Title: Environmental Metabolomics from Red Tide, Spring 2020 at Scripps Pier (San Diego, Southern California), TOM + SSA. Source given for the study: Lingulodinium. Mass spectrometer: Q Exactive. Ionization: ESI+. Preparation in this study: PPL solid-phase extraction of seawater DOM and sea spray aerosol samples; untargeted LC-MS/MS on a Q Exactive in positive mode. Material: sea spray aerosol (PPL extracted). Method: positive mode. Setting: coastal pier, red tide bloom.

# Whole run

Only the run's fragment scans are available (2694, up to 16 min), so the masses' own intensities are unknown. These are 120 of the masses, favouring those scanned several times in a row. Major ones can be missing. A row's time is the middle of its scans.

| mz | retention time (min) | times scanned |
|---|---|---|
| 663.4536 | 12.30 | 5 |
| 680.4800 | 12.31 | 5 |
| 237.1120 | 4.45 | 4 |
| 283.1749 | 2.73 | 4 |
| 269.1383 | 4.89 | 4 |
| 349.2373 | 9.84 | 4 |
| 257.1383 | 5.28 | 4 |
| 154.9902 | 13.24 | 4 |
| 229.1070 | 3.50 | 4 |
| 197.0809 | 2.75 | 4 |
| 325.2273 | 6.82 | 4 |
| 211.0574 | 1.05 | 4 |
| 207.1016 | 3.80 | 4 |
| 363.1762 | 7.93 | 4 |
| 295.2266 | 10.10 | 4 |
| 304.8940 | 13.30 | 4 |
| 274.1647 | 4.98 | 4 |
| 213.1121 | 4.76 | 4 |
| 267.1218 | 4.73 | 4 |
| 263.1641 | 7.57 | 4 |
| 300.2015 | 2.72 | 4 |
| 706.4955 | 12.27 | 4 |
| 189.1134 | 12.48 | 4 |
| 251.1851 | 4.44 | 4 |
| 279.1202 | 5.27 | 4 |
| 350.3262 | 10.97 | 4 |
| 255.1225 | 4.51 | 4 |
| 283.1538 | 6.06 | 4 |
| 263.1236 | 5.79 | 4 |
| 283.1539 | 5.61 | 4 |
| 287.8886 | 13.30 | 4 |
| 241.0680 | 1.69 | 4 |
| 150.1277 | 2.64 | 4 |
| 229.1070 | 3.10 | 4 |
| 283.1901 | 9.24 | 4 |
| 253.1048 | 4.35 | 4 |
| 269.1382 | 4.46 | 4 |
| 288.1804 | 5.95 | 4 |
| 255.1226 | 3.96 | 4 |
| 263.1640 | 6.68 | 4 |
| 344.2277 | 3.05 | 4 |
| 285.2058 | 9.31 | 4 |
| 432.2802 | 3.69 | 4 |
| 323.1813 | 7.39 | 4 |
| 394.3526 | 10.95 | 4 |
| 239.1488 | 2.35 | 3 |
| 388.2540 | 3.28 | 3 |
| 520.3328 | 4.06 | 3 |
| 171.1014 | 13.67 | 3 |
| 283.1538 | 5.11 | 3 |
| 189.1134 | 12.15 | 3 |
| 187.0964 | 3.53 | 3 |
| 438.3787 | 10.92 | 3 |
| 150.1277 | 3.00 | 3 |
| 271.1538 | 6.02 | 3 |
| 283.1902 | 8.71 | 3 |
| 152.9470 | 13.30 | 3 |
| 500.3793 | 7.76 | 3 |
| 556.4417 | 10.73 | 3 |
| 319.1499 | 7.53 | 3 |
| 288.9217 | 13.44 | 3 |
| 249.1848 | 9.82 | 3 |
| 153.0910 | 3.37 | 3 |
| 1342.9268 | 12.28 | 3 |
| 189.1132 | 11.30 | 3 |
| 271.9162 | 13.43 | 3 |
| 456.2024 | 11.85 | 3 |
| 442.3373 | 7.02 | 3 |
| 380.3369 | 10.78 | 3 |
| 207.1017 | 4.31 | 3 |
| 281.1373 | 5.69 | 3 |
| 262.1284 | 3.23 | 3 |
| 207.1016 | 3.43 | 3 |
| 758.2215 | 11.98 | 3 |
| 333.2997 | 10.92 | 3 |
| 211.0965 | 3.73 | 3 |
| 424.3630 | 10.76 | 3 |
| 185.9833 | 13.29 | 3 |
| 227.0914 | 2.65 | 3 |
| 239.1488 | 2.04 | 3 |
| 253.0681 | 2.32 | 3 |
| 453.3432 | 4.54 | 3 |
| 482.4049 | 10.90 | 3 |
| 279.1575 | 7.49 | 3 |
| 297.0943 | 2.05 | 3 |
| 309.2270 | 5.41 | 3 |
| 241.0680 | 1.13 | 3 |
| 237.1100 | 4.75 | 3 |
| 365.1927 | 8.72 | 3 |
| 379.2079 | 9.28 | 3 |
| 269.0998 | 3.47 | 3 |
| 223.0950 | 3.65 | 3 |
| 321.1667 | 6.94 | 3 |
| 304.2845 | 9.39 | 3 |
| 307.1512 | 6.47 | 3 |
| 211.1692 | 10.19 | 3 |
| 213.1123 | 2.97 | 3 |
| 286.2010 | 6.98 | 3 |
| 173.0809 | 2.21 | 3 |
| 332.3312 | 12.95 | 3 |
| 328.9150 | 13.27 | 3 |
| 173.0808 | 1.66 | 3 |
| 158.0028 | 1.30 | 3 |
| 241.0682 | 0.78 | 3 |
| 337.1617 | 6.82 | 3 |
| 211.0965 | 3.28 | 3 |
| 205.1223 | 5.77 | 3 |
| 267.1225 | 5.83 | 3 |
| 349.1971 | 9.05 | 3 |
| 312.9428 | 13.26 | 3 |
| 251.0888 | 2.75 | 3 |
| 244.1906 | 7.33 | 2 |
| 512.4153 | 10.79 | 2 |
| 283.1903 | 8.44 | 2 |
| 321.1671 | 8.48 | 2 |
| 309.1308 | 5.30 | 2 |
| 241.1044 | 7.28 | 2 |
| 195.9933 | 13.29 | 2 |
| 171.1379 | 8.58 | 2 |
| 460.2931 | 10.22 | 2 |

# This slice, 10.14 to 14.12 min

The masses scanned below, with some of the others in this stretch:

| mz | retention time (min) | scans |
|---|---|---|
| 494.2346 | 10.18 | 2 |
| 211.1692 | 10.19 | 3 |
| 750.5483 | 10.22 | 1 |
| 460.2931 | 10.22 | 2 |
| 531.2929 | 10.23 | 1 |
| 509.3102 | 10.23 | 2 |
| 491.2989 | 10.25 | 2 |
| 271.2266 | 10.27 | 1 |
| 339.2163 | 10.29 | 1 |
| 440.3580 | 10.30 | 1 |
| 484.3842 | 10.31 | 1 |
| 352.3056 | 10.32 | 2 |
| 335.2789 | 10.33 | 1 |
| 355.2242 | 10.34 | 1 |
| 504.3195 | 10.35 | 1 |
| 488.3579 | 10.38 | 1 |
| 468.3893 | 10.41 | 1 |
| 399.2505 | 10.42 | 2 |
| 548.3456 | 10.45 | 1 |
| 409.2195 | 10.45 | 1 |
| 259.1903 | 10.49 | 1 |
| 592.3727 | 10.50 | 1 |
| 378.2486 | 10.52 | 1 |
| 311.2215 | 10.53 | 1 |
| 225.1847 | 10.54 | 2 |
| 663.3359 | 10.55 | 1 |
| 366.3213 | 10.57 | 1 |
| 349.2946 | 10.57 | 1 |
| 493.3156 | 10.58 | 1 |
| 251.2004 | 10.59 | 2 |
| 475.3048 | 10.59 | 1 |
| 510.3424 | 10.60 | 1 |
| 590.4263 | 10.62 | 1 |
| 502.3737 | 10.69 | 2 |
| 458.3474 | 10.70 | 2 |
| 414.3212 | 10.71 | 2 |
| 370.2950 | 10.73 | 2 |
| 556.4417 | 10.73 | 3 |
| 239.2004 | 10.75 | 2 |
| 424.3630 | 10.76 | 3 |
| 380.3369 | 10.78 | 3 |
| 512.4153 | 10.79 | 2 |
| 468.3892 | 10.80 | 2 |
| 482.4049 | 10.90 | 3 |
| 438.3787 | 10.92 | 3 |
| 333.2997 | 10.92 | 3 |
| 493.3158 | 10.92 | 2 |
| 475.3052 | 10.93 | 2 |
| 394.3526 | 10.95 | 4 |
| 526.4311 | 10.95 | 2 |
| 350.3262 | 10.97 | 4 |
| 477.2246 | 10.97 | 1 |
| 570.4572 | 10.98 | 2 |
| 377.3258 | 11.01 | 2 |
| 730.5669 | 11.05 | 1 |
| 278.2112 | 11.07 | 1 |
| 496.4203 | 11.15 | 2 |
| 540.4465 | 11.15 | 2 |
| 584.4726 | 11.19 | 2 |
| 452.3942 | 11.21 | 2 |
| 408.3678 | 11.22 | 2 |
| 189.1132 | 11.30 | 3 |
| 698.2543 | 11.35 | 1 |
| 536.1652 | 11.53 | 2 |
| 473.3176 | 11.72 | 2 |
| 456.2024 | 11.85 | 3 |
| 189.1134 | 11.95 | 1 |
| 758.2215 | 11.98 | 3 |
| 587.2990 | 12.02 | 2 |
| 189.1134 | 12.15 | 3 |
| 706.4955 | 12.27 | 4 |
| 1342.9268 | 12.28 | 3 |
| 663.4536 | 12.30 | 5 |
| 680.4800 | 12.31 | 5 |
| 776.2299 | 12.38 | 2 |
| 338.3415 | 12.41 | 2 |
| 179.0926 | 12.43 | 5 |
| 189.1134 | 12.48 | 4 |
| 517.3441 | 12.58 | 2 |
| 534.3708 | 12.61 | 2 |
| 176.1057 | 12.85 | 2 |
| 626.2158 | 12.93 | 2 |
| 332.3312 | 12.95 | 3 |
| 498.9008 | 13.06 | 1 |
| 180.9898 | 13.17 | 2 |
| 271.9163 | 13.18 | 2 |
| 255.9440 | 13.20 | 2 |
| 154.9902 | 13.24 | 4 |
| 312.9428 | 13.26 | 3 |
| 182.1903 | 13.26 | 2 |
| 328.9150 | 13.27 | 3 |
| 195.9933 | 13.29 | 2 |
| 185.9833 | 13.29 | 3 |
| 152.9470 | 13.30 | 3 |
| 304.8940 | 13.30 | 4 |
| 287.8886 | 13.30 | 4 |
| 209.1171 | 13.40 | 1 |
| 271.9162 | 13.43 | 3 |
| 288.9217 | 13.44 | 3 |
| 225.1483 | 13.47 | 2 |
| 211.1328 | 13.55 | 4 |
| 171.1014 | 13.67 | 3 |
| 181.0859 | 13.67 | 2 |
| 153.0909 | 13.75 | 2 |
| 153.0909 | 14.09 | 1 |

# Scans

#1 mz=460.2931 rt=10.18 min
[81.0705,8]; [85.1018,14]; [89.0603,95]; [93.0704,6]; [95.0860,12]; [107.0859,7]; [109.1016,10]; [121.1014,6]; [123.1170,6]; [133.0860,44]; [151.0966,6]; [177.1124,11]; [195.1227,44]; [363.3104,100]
Tentatively CCCCCCCCCCCCOCCOCCOCCOCCOS(=O)(=O)O or a related isomer (C20H42O8S, [M+NH4]+). Estimated probability 0.52.
Peaks: 81.0705 C6H9+; 85.1018 C6H13+; 89.0603 C4H9O2+; 93.0704 C7H9+; 95.0860 C7H11+; 107.0859 C8H11+; 109.1016 C8H13+; 123.1170 C9H15+; 151.0966 C6H15O4+; 177.1124 C8H17O4+; 195.1227 C8H19O5+; 363.3104 C20H43O5+ loss of H3NO3S

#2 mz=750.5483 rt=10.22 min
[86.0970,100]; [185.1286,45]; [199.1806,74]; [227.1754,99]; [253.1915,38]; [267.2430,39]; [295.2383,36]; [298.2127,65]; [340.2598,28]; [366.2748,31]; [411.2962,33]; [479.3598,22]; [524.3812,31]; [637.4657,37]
C39H72N7O7+; most likely C39H71N7O7 as [M+H]+. No structure assigned. Estimated probability 0.97.
Peaks: 86.0970 C5H12N+; 185.1286 C9H17N2O2+; 199.1806 C11H23N2O+; 227.1754 C12H23N2O2+; 253.1915 C14H25N2O2+; 267.2430 C16H31N2O+; 295.2383 C17H31N2O2+; 298.2127 C15H28N3O3+; 340.2598 C18H34N3O3+; 479.3598 C26H47N4O4+; 524.3812 C27H50N5O5+; 637.4657 C33H61N6O6+
Chance of each structure for C39H71N7O7 [M+H]+: CC(C)CC1NC(=O)C(C)NC(=O)C(CC(C)C)NC(=O)C(CC(C)C)NC(=O)C(CC(C)C)NC(=O)C(CC(C)C)NC(=O)C(CC(C)C)NC1=O (in silico) 13%; other 87%

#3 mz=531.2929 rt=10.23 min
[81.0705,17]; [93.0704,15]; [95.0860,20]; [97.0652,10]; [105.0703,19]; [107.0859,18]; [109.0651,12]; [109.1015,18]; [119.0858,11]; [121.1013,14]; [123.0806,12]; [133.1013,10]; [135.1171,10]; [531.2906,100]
Candidate ion formulas, none certain: C23H48O11P+ 0.67; C28H44NaO8+ 0.21; C34H43O3S+ 0.08. The first would be C23H47O11P as [M+H]+. Assuming C23H48O11P+: assigned ions: 135.1171 C10H15+, 119.0858 C9H11+, 109.1015 C8H13+, 109.0651 C7H9O+, 107.0859 C8H11+, 105.0703 C8H9+, 97.0652 C6H9O+, 95.0860 C7H11+, 93.0704 C7H9+, 81.0705 C6H9+. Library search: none.

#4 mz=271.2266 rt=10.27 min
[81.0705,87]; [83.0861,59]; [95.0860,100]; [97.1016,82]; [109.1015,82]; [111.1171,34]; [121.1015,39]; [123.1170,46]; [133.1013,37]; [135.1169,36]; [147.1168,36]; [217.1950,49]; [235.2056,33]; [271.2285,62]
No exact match. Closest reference: 12-Hydroxy lauric acid, O=C(O)CCCCCCCCCCCO ([M+H]+ 217.1798), shifted by +54.0470 (+C4H6). (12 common, 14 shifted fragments) Likely C16H30O3, observed as [M+H]+. Treat the relationship as a lead only.
Peaks: 81.0705 C6H9+; 83.0861 C6H11+; 95.0860 C7H11+; 97.1016 C7H13+; 109.1015 C8H13+; 111.1171 C8H15+; 123.1170 C9H15+; 135.1169 C10H15+; 147.1168 C11H15+; 217.1950 C16H25+ loss of 3 H2O; 235.2056 C16H27O+ loss of 2 H2O; 271.2285 C16H31O3+ (precursor)

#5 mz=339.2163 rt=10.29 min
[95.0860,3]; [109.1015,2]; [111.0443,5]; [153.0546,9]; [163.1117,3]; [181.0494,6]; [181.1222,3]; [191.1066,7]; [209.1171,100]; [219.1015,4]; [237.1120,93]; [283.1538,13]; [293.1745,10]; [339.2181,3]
C19H31O5+; most likely C19H30O5 as [M+H]+. No structure assigned. Estimated probability 0.96.
Peaks: 111.0443 C6H7O2+; 153.0546 C8H9O3+; 181.0494 C9H9O4+; 191.1066 C12H15O2+; 209.1171 C12H17O3+; 237.1120 C13H17O4+; 283.1538 C15H23O5+ loss of C4H8; 293.1745 C17H25O4+ loss of C2H6O; 339.2181 C19H31O5+ (precursor)

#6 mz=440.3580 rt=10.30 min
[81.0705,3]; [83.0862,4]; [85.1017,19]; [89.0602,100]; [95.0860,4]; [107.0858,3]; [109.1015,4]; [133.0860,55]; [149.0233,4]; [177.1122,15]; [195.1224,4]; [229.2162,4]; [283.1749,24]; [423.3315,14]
C22H50NO7+; most likely C22H46O7 as [M+NH4]+. No structure assigned. Estimated probability 0.97.
Peaks: 85.1017 C6H13+; 89.0602 C4H9O2+; 95.0860 C7H11+; 177.1122 C8H17O4+; 229.2162 C14H29O2+; 283.1749 C12H27O7+; 423.3315 C22H47O7+ loss of NH3
Chance of each structure for C22H46O7 [M+NH4]+: CCCCCCCCCCOCCOCCOCCOCCOCCOCCO 45%; CC(C)CCCCCCCOCCOCCOCCOCCOCCOCCO 6%; other 49%

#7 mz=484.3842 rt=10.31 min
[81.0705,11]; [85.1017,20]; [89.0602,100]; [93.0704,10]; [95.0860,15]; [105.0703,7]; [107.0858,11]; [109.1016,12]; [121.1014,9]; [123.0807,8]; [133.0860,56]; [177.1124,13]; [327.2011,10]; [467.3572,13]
C24H54NO8+; most likely C24H50O8 as [M+NH4]+. No structure assigned. Estimated probability 0.95.
Peaks: 81.0705 C6H9+; 85.1017 C6H13+; 89.0602 C4H9O2+; 93.0704 C7H9+; 95.0860 C7H11+; 105.0703 C8H9+; 107.0858 C8H11+; 109.1016 C8H13+; 177.1124 C8H17O4+; 327.2011 C14H31O8+
Chance of each structure for C24H50O8 [M+NH4]+: CCCCCCCCCCOCCOCCOCCOCCOCCOCCOCCO 50%; other 50%

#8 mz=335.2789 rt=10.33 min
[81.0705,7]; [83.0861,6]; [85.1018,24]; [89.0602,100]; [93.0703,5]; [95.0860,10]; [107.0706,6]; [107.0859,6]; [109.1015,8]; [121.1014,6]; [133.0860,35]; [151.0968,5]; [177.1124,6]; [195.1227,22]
C18H39O5+; most likely C18H38O5 as [M+H]+. No structure assigned. Estimated probability 0.96. Likely class: Organooxygen compounds.
Peaks: 81.0705 C6H9+; 83.0861 C6H11+; 85.1018 C6H13+; 93.0703 C7H9+; 95.0860 C7H11+; 107.0706 C4H11O3+; 107.0859 C8H11+; 109.1015 C8H13+; 151.0968 C6H15O4+; 195.1227 C8H19O5+

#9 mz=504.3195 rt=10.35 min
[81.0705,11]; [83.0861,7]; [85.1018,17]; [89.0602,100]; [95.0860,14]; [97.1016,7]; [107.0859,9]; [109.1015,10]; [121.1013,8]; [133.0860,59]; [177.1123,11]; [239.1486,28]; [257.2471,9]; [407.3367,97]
Likely C12-alkyl-5-ethoxy-sulfate, CCCCCCCCCCCCOCCOCCOCCOCCOCCOS(=O)(=O)O or a close isomer (C22H46O9S, [M+NH4]+). Estimated probability 0.71. Likely class: Organic sulfuric acids and derivatives.
Peaks: 81.0705 C6H9+; 83.0861 C6H11+; 85.1018 C6H13+; 89.0602 C4H9O2+; 95.0860 C7H11+; 97.1016 C7H13+; 107.0859 C8H11+; 109.1015 C8H13+; 177.1123 C8H17O4+; 239.1486 C10H23O6+; 257.2471 C16H33O2+; 407.3367 C22H47O6+ loss of H3NO3S

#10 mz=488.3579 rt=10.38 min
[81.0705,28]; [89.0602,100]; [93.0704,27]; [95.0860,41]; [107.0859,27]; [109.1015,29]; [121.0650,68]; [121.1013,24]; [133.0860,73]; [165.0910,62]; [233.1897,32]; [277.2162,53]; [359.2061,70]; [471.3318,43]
C26H50NO7+; most likely C26H46O7 as [M+NH4]+. No structure assigned. Estimated probability 0.97. Likely class: Benzene and substituted derivatives.
Peaks: 81.0705 C6H9+; 93.0704 C7H9+; 95.0860 C7H11+; 107.0859 C8H11+; 109.1015 C8H13+; 121.0650 C8H9O+; 165.0910 C10H13O2+; 233.1897 C16H25O+; 359.2061 C18H31O7+; 471.3318 C26H47O7+ loss of NH3
Chance of each structure for C26H46O7 [M+NH4]+: CC(C)(C)CC(C)(C)c1ccc(OCCOCCOCCOCCOCCOCCO)cc1 51%; other 49%

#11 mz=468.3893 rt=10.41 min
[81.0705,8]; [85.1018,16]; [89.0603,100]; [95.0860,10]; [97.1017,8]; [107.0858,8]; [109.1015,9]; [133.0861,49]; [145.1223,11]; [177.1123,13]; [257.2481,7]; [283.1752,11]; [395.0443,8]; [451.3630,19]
Tentative composition C24H54NO7+. This spectrum alone may not be enough to confirm it. Estimated probability 0.70.
Peaks: 81.0705 C6H9+; 85.1018 C6H13+; 95.0860 C7H11+; 97.1017 C7H13+; 107.0858 C8H11+; 109.1015 C8H13+; 145.1223 C8H17O2+; 257.2481 C16H33O2+; 283.1752 C12H27O7+; 451.3630 C24H51O7+ loss of NH3

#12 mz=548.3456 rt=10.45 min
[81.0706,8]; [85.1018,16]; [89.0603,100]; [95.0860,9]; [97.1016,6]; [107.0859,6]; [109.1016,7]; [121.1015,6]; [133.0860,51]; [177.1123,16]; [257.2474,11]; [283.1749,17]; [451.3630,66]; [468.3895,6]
Tentatively CCCCCCCCCCCCOCCOCCOCCOCCOCCOCCOS(=O)(=O)O or a related isomer (C24H50O10S, [M+NH4]+). Estimated probability 0.67.
Peaks: 81.0706 C6H9+; 85.1018 C6H13+; 89.0603 C4H9O2+; 95.0860 C7H11+; 97.1016 C7H13+; 107.0859 C8H11+; 109.1016 C8H13+; 177.1123 C8H17O4+; 257.2474 C16H33O2+; 283.1749 C12H27O7+; 451.3630 C24H51O7+ loss of H3NO3S

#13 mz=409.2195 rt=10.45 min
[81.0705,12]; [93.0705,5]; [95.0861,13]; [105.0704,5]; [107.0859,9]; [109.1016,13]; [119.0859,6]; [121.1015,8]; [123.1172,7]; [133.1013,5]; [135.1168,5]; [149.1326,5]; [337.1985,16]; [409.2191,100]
C20H34NaO7+; most likely C20H34O7 as [M+Na]+. No structure assigned. A better scan would help confirm this. Estimated probability 0.82.
Peaks: 81.0705 C6H9+; 93.0705 C7H9+; 95.0861 C7H11+; 105.0704 C8H9+; 107.0859 C8H11+; 109.1016 C8H13+; 119.0859 C9H11+; 123.1172 C9H15+; 135.1168 C10H15+; 149.1326 C11H17+; 337.1985 C17H30NaO5+ loss of C3H4O2; 409.2191 C20H34NaO7+ (precursor)

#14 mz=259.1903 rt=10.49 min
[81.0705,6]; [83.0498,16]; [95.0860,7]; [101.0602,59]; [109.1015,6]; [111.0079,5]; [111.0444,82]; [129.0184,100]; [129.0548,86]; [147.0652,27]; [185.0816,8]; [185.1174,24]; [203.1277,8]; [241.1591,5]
C14H27O4+; most likely C14H26O4 as [M+H]+. No structure assigned. Estimated probability 0.99.
Peaks: 81.0705 C6H9+; 83.0498 C5H7O+; 95.0860 C7H11+; 101.0602 C5H9O2+; 109.1015 C8H13+; 111.0444 C6H7O2+; 129.0548 C6H9O3+; 147.0652 C6H11O4+; 185.1174 C10H17O3+ loss of C4H10O; 203.1277 C10H19O4+ loss of C4H8
Chance of each structure for C14H26O4 [M+H]+: Diisobutyl adipate, CC(C)COC(=O)CCCCC(=O)OCC(C)C 9%; dibutyladipate, CCCCOC(=O)CCCCC(=O)OCCCC 7%; other 84%

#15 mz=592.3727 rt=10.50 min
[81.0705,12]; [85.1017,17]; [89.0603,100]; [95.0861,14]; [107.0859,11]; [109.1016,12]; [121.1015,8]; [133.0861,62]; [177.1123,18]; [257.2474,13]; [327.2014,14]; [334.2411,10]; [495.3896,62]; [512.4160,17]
Tentatively CCCCCCCCCCCCOCCOCCOCCOCCOCCOCCOCCOS(=O)(=O)O or a related isomer (C26H54O11S, [M+NH4]+). Estimated probability 0.53.
Peaks: 81.0705 C6H9+; 85.1017 C6H13+; 89.0603 C4H9O2+; 95.0861 C7H11+; 107.0859 C8H11+; 109.1016 C8H13+; 177.1123 C8H17O4+; 257.2474 C16H33O2+; 327.2014 C14H31O8+; 495.3896 C26H55O8+ loss of H3NO3S

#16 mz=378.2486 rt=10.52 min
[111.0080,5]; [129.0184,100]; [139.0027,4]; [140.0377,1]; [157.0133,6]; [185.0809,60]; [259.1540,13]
Tributyl citrate, C18H32O7, [M+NH4]+, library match (level 2). SMILES C(CCC)OC(=O)CC(O)(CC(=O)OCCCC)C(=O)OCCCC.
Peaks: 111.0080 C5H3O3+; 129.0184 C5H5O4+; 157.0133 C6H5O5+; 185.0809 C9H13O4+; 259.1540 C13H23O5+

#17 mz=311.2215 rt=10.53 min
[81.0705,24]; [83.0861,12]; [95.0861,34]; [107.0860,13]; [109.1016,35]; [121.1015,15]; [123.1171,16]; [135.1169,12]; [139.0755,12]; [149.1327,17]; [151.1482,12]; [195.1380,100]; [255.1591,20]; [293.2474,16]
Composition C18H31O4+; not identified further. Estimated probability 1.00.
Peaks: 81.0705 C6H9+; 83.0861 C6H11+; 95.0861 C7H11+; 107.0860 C8H11+; 109.1016 C8H13+; 123.1171 C9H15+; 135.1169 C10H15+; 139.0755 C8H11O2+; 149.1327 C11H17+; 151.1482 C11H19+; 195.1380 C12H19O2+; 255.1591 C14H23O4+ loss of C4H8

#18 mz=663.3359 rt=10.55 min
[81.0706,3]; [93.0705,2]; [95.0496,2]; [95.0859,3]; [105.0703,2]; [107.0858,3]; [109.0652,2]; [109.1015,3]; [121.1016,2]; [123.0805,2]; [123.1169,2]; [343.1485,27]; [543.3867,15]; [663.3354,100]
Small ions: 123.1169 C9H15+, 109.1015 C8H13+, 109.0652 C7H9O+, 107.0858 C8H11+, 105.0703 C8H9+, 95.0859 C7H11+, 95.0496 C6H7O+, 93.0705 C7H9+. No confident formula. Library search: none.

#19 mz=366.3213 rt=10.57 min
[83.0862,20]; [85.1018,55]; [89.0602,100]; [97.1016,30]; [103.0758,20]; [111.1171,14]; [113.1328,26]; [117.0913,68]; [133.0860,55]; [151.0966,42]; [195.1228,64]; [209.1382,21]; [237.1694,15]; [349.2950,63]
C19H44NO5+; most likely C19H40O5 as [M+NH4]+. No structure assigned. Estimated probability 0.95.
Peaks: 83.0862 C6H11+; 85.1018 C6H13+; 97.1016 C7H13+; 103.0758 C5H11O2+; 111.1171 C8H15+; 113.1328 C8H17+; 117.0913 C6H13O2+; 151.0966 C6H15O4+; 195.1228 C8H19O5+; 209.1382 C9H21O5+; 237.1694 C11H25O5+; 349.2950 C19H41O5+ loss of NH3

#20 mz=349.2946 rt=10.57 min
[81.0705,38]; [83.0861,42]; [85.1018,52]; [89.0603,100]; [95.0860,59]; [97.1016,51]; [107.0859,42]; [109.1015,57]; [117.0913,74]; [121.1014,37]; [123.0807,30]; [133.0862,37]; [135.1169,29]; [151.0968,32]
Comes out with scan 19, and the two masses fit one molecule, C19H40O5, as [M+NH4]+ there and [M+H]+ here. The ion is then C19H41O5+.
Peaks: 81.0705 C6H9+; 83.0861 C6H11+; 85.1018 C6H13+; 95.0860 C7H11+; 97.1016 C7H13+; 107.0859 C8H11+; 109.1015 C8H13+; 117.0913 C6H13O2+; 135.1169 C10H15+; 151.0968 C6H15O4+
Chance of each structure for C19H40O5 [M+H]+: 2-[2-[2-(2-undecoxyethoxy)ethoxy]ethoxy]ethanol, CCCCCCCCCCCOCCOCCOCCOCCO 11%; other 89%

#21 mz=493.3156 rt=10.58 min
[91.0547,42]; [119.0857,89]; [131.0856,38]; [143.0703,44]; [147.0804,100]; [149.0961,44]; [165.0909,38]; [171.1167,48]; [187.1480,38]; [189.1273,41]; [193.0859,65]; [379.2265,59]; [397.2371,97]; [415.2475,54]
Composition C28H45O7+; not identified further. Estimated probability 0.96.
Peaks: 91.0547 C7H7+; 119.0857 C9H11+; 131.0856 C10H11+; 143.0703 C7H11O3+; 147.0804 C10H11O+; 165.0909 C10H13O2+; 171.1167 C13H15+; 187.1480 C14H19+; 189.1273 C13H17O+; 193.0859 C11H13O3+; 379.2265 C25H31O3+; 397.2371 C25H33O4+; 415.2475 C25H35O5+

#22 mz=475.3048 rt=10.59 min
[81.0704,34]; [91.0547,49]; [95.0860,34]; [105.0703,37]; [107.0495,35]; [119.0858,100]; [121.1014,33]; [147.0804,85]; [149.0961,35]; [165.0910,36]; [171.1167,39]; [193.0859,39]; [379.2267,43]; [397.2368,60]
Composition C28H43O6+; not identified further. Estimated probability 1.00.
Peaks: 81.0704 C6H9+; 91.0547 C7H7+; 95.0860 C7H11+; 105.0703 C8H9+; 107.0495 C7H7O+; 119.0858 C9H11+; 147.0804 C10H11O+; 165.0910 C10H13O2+; 171.1167 C13H15+; 193.0859 C11H13O3+; 379.2267 C25H31O3+
Chance of each structure for C28H42O6 [M+H]+: Ambruticin, CCC1OC(C(C)=CC(C)C=CC2C(C)C2C=CC2OC(CC(=O)O)CC(O)C2O)CC=C1C 34%; other 66%

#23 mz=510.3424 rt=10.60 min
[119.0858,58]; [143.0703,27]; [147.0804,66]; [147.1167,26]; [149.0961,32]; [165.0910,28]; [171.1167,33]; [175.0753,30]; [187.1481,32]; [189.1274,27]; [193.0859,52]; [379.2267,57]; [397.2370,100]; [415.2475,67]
Composition C28H48NO7+; not identified further. Estimated probability 0.93.
Peaks: 119.0858 C9H11+; 143.0703 C7H11O3+; 147.0804 C10H11O+; 147.1167 C11H15+; 165.0910 C10H13O2+; 171.1167 C13H15+; 175.0753 C11H11O2+; 187.1481 C14H19+; 189.1274 C13H17O+; 193.0859 C11H13O3+; 379.2267 C25H31O3+; 397.2370 C25H33O4+; 415.2475 C25H35O5+

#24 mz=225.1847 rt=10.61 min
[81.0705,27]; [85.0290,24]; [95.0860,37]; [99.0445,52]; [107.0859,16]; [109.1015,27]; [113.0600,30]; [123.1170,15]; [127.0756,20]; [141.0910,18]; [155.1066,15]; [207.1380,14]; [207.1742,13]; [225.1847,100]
Composition C14H25O2+; not identified further. Estimated probability 1.00.
Peaks: 81.0705 C6H9+; 85.0290 C4H5O2+; 95.0860 C7H11+; 99.0445 C5H7O2+; 107.0859 C8H11+; 109.1015 C8H13+; 113.0600 C6H9O2+; 123.1170 C9H15+; 127.0756 C7H11O2+ loss of C7H14; 141.0910 C8H13O2+ loss of C6H12; 155.1066 C9H15O2+ loss of C5H10; 207.1742 C14H23O+ loss of H2O; 225.1847 C14H25O2+ (precursor)

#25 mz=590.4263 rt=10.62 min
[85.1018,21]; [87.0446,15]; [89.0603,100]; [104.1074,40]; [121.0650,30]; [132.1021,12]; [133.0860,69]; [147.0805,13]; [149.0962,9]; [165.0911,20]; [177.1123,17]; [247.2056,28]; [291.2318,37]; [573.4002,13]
Composition C31H60NO9+; not identified further. Estimated probability 1.00.
Peaks: 85.1018 C6H13+; 87.0446 C4H7O2+; 121.0650 C8H9O+; 147.0805 C10H11O+; 165.0911 C10H13O2+; 247.2056 C17H27O+; 291.2318 C19H31O2+; 573.4002 C31H57O9+ loss of NH3

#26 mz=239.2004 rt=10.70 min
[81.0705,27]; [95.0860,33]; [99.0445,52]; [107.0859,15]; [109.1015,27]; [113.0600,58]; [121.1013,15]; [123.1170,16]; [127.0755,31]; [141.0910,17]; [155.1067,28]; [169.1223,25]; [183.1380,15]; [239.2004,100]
C15H27O2+; most likely C15H26O2 as [M+H]+. No structure assigned. Estimated probability 0.85.
Peaks: 81.0705 C6H9+; 95.0860 C7H11+; 99.0445 C5H7O2+; 107.0859 C8H11+; 109.1015 C8H13+; 113.0600 C6H9O2+; 123.1170 C9H15+; 127.0755 C7H11O2+; 141.0910 C8H13O2+ loss of C7H14; 155.1067 C9H15O2+ loss of C6H12; 169.1223 C10H17O2+ loss of C5H10; 183.1380 C11H19O2+ loss of C4H8; 239.2004 C15H27O2+ (precursor)

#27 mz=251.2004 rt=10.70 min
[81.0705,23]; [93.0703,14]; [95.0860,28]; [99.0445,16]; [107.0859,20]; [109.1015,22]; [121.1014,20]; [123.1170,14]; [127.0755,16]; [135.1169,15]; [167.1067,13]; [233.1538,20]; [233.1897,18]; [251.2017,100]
Composition C16H27O2+; not identified further. Estimated probability 1.00.
Peaks: 81.0705 C6H9+; 93.0703 C7H9+; 95.0860 C7H11+; 99.0445 C5H7O2+; 107.0859 C8H11+; 109.1015 C8H13+; 123.1170 C9H15+; 127.0755 C7H11O2+; 135.1169 C10H15+; 167.1067 C10H15O2+ loss of C6H12; 233.1897 C16H25O+ loss of H2O; 251.2017 C16H27O2+ (precursor)

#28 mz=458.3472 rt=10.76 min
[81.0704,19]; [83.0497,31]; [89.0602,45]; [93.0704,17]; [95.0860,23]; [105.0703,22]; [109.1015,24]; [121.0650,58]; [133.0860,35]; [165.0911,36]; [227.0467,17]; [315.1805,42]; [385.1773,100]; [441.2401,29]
Composition C25H48NO6+; not identified further. Estimated probability 0.99.
Peaks: 81.0704 C6H9+; 83.0497 C5H7O+; 93.0704 C7H9+; 95.0860 C7H11+; 105.0703 C8H9+; 109.1015 C8H13+; 121.0650 C8H9O+; 165.0911 C10H13O2+; 315.1805 C16H27O6+

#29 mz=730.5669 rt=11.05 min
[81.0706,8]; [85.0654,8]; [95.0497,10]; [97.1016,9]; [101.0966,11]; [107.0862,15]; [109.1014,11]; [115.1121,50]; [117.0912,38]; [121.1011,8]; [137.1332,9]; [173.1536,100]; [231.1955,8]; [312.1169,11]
Tentative composition C37H80NO12+. Estimated probability 0.56.
Peaks: 81.0706 C6H9+; 85.0654 C5H9O+; 95.0497 C6H7O+; 97.1016 C7H13+; 101.0966 C6H13O+; 107.0862 C8H11+; 109.1014 C8H13+; 115.1121 C7H15O+; 117.0912 C6H13O2+; 137.1332 C10H17+; 173.1536 C10H21O2+; 231.1955 C13H27O3+

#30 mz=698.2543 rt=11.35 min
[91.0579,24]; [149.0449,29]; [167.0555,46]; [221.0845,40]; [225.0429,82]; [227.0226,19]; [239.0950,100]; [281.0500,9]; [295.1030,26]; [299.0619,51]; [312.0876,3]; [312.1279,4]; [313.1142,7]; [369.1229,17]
Reads as siloxane background ion. Estimated probability 0.95.

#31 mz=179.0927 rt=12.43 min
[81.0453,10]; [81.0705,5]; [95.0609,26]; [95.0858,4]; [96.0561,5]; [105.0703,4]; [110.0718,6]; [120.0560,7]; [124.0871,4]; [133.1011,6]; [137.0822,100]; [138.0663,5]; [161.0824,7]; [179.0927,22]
Composition C8H11N4O+; not identified further. Estimated probability 0.99.
Peaks: 81.0453 C4H5N2+ loss of C4H6N2O; 81.0705 C6H9+ loss of C2H2N4O; 95.0609 C5H7N2+ loss of C3H4N2O; 96.0561 C4H6N3+ loss of C4H5NO; 110.0718 C5H8N3+ loss of C3H3NO; 120.0560 C6H6N3+ loss of C2H5NO; 124.0871 C6H10N3+ loss of C2HNO; 137.0822 C6H9N4+ loss of C2H2O; 138.0663 C6H8N3O+ loss of C2H3N; 161.0824 C8H9N4+ loss of H2O; 179.0927 C8H11N4O+ (precursor)

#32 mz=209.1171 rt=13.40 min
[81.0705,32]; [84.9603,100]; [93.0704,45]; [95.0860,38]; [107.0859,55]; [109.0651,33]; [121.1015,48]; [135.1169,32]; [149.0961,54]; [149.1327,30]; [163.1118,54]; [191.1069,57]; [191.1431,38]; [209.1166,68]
Composition C12H17O3+; not identified further. Estimated probability 0.99.
Peaks: 81.0705 C6H9+; 93.0704 C7H9+; 95.0860 C7H11+; 107.0859 C8H11+; 109.0651 C7H9O+; 135.1169 C10H15+ loss of C2H2O3; 163.1118 C11H15O+ loss of CH2O2; 191.1069 C12H15O2+ loss of H2O; 209.1166 C12H17O3+ (precursor)

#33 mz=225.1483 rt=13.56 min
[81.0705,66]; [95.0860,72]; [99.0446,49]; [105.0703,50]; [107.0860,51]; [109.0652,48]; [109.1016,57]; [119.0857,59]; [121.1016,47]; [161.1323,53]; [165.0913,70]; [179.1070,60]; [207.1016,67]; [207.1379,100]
C13H21O3+; most likely C13H20O3 as [M+H]+. No structure assigned. Estimated probability 0.84.
Peaks: 81.0705 C6H9+; 95.0860 C7H11+; 99.0446 C5H7O2+; 105.0703 C8H9+; 107.0860 C8H11+; 109.0652 C7H9O+; 109.1016 C8H13+; 119.0857 C9H11+; 161.1323 C12H17+ loss of CH2O2 + H2O; 165.0913 C10H13O2+ loss of C3H8O; 179.1070 C11H15O2+ loss of C2H6O; 207.1379 C13H19O2+ loss of H2O

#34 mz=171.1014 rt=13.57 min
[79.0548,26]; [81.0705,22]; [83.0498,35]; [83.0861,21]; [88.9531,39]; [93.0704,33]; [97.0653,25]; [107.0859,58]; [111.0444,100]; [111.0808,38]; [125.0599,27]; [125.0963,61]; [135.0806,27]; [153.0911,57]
Composition C9H15O3+; not identified further. Estimated probability 1.00.
Peaks: 79.0548 C6H7+ loss of C3H8O3; 81.0705 C6H9+ loss of C3H6O3; 83.0498 C5H7O+ loss of C4H8O2; 83.0861 C6H11+ loss of C3H4O3; 93.0704 C7H9+ loss of C2H6O3; 97.0653 C6H9O+ loss of C3H6O2; 107.0859 C8H11+ loss of CH2O2 + H2O; 111.0444 C6H7O2+ loss of C3H8O; 111.0808 C7H11O+ loss of C2H4O2; 125.0599 C7H9O2+ loss of C2H6O; 125.0963 C8H13O+ loss of CH2O2; 153.0911 C9H13O2+ loss of H2O

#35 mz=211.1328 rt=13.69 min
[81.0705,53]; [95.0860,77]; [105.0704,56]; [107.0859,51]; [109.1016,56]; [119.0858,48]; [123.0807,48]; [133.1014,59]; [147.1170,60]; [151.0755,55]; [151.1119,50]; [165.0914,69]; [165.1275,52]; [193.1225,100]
C12H19O3+; most likely C12H18O3 as [M+H]+. No structure assigned. Estimated probability 0.82.
Peaks: 81.0705 C6H9+; 95.0860 C7H11+; 105.0704 C8H9+; 107.0859 C8H11+; 109.1016 C8H13+; 119.0858 C9H11+ loss of C3H8O3; 147.1170 C11H15+ loss of CH2O2 + H2O; 151.0755 C9H11O2+ loss of C3H8O; 151.1119 C10H15O+ loss of C2H4O2; 165.0914 C10H13O2+ loss of C2H6O; 165.1275 C11H17O+ loss of CH2O2; 193.1225 C12H17O2+ loss of H2O

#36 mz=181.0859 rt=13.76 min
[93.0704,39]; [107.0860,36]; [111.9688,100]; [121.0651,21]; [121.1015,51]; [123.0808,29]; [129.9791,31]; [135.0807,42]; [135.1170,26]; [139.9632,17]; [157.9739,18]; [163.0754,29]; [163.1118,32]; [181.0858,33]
Composition C10H13O3+; not identified further. Estimated probability 1.00.
Peaks: 93.0704 C7H9+ loss of C3H4O3; 107.0860 C8H11+ loss of C2H2O3; 121.0651 C8H9O+ loss of C2H4O2; 163.0754 C10H11O2+ loss of H2O; 181.0858 C10H13O3+ (precursor)

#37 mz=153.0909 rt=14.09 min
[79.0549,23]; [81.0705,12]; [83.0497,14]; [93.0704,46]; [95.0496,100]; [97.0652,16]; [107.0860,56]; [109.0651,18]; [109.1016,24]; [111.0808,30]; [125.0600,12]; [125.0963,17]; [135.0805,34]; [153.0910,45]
Composition C9H13O2+; not identified further. Estimated probability 1.00.
Peaks: 79.0549 C6H7+ loss of C3H6O2; 81.0705 C6H9+ loss of C3H4O2; 83.0497 C5H7O+ loss of C4H6O; 93.0704 C7H9+ loss of C2H4O2; 95.0496 C6H7O+ loss of C3H6O; 97.0652 C6H9O+ loss of C3H4O; 107.0860 C8H11+ loss of CH2O2; 109.0651 C7H9O+ loss of C2H4O; 109.1016 C8H13+ loss of CO2; 111.0808 C7H11O+ loss of C2H2O; 125.0600 C7H9O2+ loss of C2H4; 125.0963 C8H13O+ loss of CO; 153.0910 C9H13O2+ (precursor)

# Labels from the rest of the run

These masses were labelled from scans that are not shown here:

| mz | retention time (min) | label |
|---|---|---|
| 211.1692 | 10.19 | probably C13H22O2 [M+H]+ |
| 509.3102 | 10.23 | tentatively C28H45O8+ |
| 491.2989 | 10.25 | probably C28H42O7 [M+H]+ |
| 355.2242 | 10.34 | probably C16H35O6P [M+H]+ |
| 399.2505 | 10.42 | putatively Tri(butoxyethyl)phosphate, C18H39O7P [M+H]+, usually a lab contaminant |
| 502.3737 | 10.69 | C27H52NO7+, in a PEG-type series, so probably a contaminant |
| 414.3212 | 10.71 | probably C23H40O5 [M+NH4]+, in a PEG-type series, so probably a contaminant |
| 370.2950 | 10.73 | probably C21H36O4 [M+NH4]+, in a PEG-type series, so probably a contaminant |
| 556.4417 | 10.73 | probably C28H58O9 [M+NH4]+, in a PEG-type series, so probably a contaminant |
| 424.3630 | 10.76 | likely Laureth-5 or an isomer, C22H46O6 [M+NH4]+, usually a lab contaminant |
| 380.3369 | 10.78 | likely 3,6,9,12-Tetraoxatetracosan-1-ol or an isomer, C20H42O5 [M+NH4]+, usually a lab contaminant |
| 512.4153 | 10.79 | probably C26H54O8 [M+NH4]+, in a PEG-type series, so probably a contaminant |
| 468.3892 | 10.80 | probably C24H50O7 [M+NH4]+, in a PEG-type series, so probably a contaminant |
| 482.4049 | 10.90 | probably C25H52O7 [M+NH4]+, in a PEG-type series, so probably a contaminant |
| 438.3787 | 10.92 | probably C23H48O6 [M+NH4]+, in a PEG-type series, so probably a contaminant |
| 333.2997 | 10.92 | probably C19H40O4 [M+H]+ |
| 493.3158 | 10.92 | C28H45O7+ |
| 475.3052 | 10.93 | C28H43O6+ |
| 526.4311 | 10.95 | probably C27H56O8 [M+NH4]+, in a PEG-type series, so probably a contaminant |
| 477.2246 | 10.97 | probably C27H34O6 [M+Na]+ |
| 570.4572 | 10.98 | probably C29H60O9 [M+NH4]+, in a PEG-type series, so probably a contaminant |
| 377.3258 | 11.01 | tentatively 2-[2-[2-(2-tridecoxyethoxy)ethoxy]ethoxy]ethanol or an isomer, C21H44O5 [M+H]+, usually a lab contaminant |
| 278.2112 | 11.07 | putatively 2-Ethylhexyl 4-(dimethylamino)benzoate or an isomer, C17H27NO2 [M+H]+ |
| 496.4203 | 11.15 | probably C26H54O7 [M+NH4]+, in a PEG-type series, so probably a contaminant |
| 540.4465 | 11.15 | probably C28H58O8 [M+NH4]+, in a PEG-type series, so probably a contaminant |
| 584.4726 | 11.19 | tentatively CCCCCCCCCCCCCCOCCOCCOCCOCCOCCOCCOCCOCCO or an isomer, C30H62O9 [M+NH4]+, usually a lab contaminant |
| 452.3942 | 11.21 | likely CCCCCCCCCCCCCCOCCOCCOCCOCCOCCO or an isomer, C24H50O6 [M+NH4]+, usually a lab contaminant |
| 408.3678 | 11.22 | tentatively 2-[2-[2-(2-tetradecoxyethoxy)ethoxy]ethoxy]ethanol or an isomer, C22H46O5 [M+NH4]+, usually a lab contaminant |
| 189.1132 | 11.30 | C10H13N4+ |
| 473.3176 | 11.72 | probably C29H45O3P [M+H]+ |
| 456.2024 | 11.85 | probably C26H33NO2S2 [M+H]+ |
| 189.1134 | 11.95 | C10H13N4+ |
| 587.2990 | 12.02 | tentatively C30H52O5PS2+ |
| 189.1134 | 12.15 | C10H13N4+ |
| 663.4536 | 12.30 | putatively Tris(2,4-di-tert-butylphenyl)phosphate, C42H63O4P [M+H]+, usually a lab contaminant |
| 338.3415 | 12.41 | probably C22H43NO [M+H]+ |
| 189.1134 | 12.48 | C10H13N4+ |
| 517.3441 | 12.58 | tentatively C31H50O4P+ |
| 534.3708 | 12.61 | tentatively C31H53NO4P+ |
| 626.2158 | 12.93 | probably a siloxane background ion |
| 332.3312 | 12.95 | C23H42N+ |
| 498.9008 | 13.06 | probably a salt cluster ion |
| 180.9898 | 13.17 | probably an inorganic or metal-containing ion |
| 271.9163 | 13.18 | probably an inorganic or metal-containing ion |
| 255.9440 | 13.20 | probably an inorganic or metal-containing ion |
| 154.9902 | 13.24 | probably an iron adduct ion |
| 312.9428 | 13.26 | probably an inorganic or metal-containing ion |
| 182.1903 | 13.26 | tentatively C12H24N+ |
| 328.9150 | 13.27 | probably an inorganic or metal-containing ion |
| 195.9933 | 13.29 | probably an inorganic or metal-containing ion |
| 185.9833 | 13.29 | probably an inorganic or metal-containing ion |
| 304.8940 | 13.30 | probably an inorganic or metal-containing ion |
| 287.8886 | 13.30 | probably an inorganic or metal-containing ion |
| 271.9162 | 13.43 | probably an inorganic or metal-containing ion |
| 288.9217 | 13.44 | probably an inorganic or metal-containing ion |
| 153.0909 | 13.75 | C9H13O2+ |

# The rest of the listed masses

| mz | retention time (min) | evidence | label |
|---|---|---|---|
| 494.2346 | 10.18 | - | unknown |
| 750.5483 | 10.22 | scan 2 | probably C39H71N7O7 [M+H]+ |
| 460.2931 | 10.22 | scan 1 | tentatively CCCCCCCCCCCCOCCOCCOCCOCCOS(=O)(=O)O or an isomer, C20H42O8S [M+NH4]+, usually a lab contaminant |
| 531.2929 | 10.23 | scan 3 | unknown |
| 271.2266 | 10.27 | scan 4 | probably C16H30O3 [M+H]+ |
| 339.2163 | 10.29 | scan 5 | probably C19H30O5 [M+H]+ |
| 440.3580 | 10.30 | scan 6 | probably C22H46O7 [M+NH4]+, in a PEG-type series, so probably a contaminant |
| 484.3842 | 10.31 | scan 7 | probably C24H50O8 [M+NH4]+, in a PEG-type series, so probably a contaminant |
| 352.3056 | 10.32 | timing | probably [M+NH4]+ of the molecule that gives 335.2789 (C18H38O5) |
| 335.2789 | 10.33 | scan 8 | probably C18H38O5 [M+H]+ |
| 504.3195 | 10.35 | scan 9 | likely C12-alkyl-5-ethoxy-sulfate or an isomer, C22H46O9S [M+NH4]+, usually a lab contaminant |
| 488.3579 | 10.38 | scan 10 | probably C26H46O7 [M+NH4]+ |
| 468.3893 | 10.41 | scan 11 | tentatively C24H54NO7+, in a PEG-type series, so probably a contaminant |
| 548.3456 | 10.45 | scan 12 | tentatively CCCCCCCCCCCCOCCOCCOCCOCCOCCOCCOS(=O)(=O)O or an isomer, C24H50O10S [M+NH4]+, usually a lab contaminant |
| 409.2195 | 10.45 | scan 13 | probably C20H34O7 [M+Na]+ |
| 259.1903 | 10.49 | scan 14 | probably C14H26O4 [M+H]+ |
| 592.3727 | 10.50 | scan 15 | tentatively CCCCCCCCCCCCOCCOCCOCCOCCOCCOCCOCCOS(=O)(=O)O or an isomer, C26H54O11S [M+NH4]+, usually a lab contaminant |
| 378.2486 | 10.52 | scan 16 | putatively Tributyl citrate, C18H32O7 [M+NH4]+, usually a lab contaminant |
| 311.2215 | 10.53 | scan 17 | C18H31O4+ |
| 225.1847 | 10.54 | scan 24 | C14H25O2+ |
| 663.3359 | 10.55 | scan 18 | unknown |
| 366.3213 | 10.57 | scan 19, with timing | probably [M+NH4]+ of the molecule that gives 349.2946 (C19H40O5) |
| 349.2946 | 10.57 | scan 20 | probably C19H40O5 [M+H]+ |
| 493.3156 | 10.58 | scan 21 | C28H45O7+ |
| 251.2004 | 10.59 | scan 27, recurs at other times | C16H27O2+ (perhaps background, or a peak's tail) |
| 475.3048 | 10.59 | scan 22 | C28H43O6+ |
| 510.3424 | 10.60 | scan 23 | C28H48NO7+ |
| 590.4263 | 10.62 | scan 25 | C31H60NO9+, in a PEG-type series, so probably a contaminant |
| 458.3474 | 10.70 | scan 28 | C25H48NO6+, in a PEG-type series, so probably a contaminant |
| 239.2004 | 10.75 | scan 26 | probably C15H26O2 [M+H]+ |
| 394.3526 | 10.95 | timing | probably [M+NH4]+ of the molecule that gives 377.3258 (C21H44O5), usually a lab contaminant |
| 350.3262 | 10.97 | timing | probably [M+NH4]+ of the molecule that gives 333.2997 (C19H40O4) |
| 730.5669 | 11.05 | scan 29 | tentatively C37H80NO12+ |
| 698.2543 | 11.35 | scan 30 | probably a siloxane background ion |
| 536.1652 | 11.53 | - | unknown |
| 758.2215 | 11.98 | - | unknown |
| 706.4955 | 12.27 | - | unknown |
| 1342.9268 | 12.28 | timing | probably [2M+NH4]+ of the molecule that gives 663.4536 (putatively Tris(2,4-di-tert-butylphenyl)phosphate), usually a lab contaminant |
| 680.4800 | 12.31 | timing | probably [M+NH4]+ of the molecule that gives 663.4536 (putatively Tris(2,4-di-tert-butylphenyl)phosphate), usually a lab contaminant |
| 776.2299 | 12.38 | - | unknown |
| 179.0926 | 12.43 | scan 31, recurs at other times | C8H11N4O+ (perhaps background, or a peak's tail) |
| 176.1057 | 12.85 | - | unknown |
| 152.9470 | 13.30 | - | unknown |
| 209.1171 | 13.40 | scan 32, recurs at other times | C12H17O3+ (perhaps background, or a peak's tail) |
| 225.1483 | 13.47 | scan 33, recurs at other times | probably C13H20O3 [M+H]+ (perhaps background, or a peak's tail) |
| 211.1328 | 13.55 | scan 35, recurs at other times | probably C12H18O3 [M+H]+ (perhaps background, or a peak's tail) |
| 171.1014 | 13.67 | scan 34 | C9H15O3+ |
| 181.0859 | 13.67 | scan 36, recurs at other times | C10H13O3+ (perhaps background, or a peak's tail) |
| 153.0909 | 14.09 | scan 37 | C9H13O2+ |

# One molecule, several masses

- At 10.33 min, 2 masses probably come from one molecule, C18H38O5: 335.2789 [M+H]+ and 352.3056 [M+NH4]+.
- At 10.57 min, 2 masses probably come from one molecule, C19H40O5: 349.2946 [M+H]+ and 366.3213 [M+NH4]+.
- At 10.92 min, 2 masses probably come from one molecule, C19H40O4: 333.2997 [M+H]+ and 350.3262 [M+NH4]+.
- At 11.01 min, 2 masses probably come from one molecule, tentatively 2-[2-[2-(2-tridecoxyethoxy)ethoxy]ethoxy]ethanol or an isomer (C21H44O5), usually a lab contaminant: 377.3258 [M+H]+ and 394.3526 [M+NH4]+.
- At 12.30 min, 3 masses probably come from one molecule, putatively Tris(2,4-di-tert-butylphenyl)phosphate (C42H63O4P), usually a lab contaminant: 663.4536 [M+H]+, 680.4800 [M+NH4]+ and 1342.9268 [2M+NH4]+.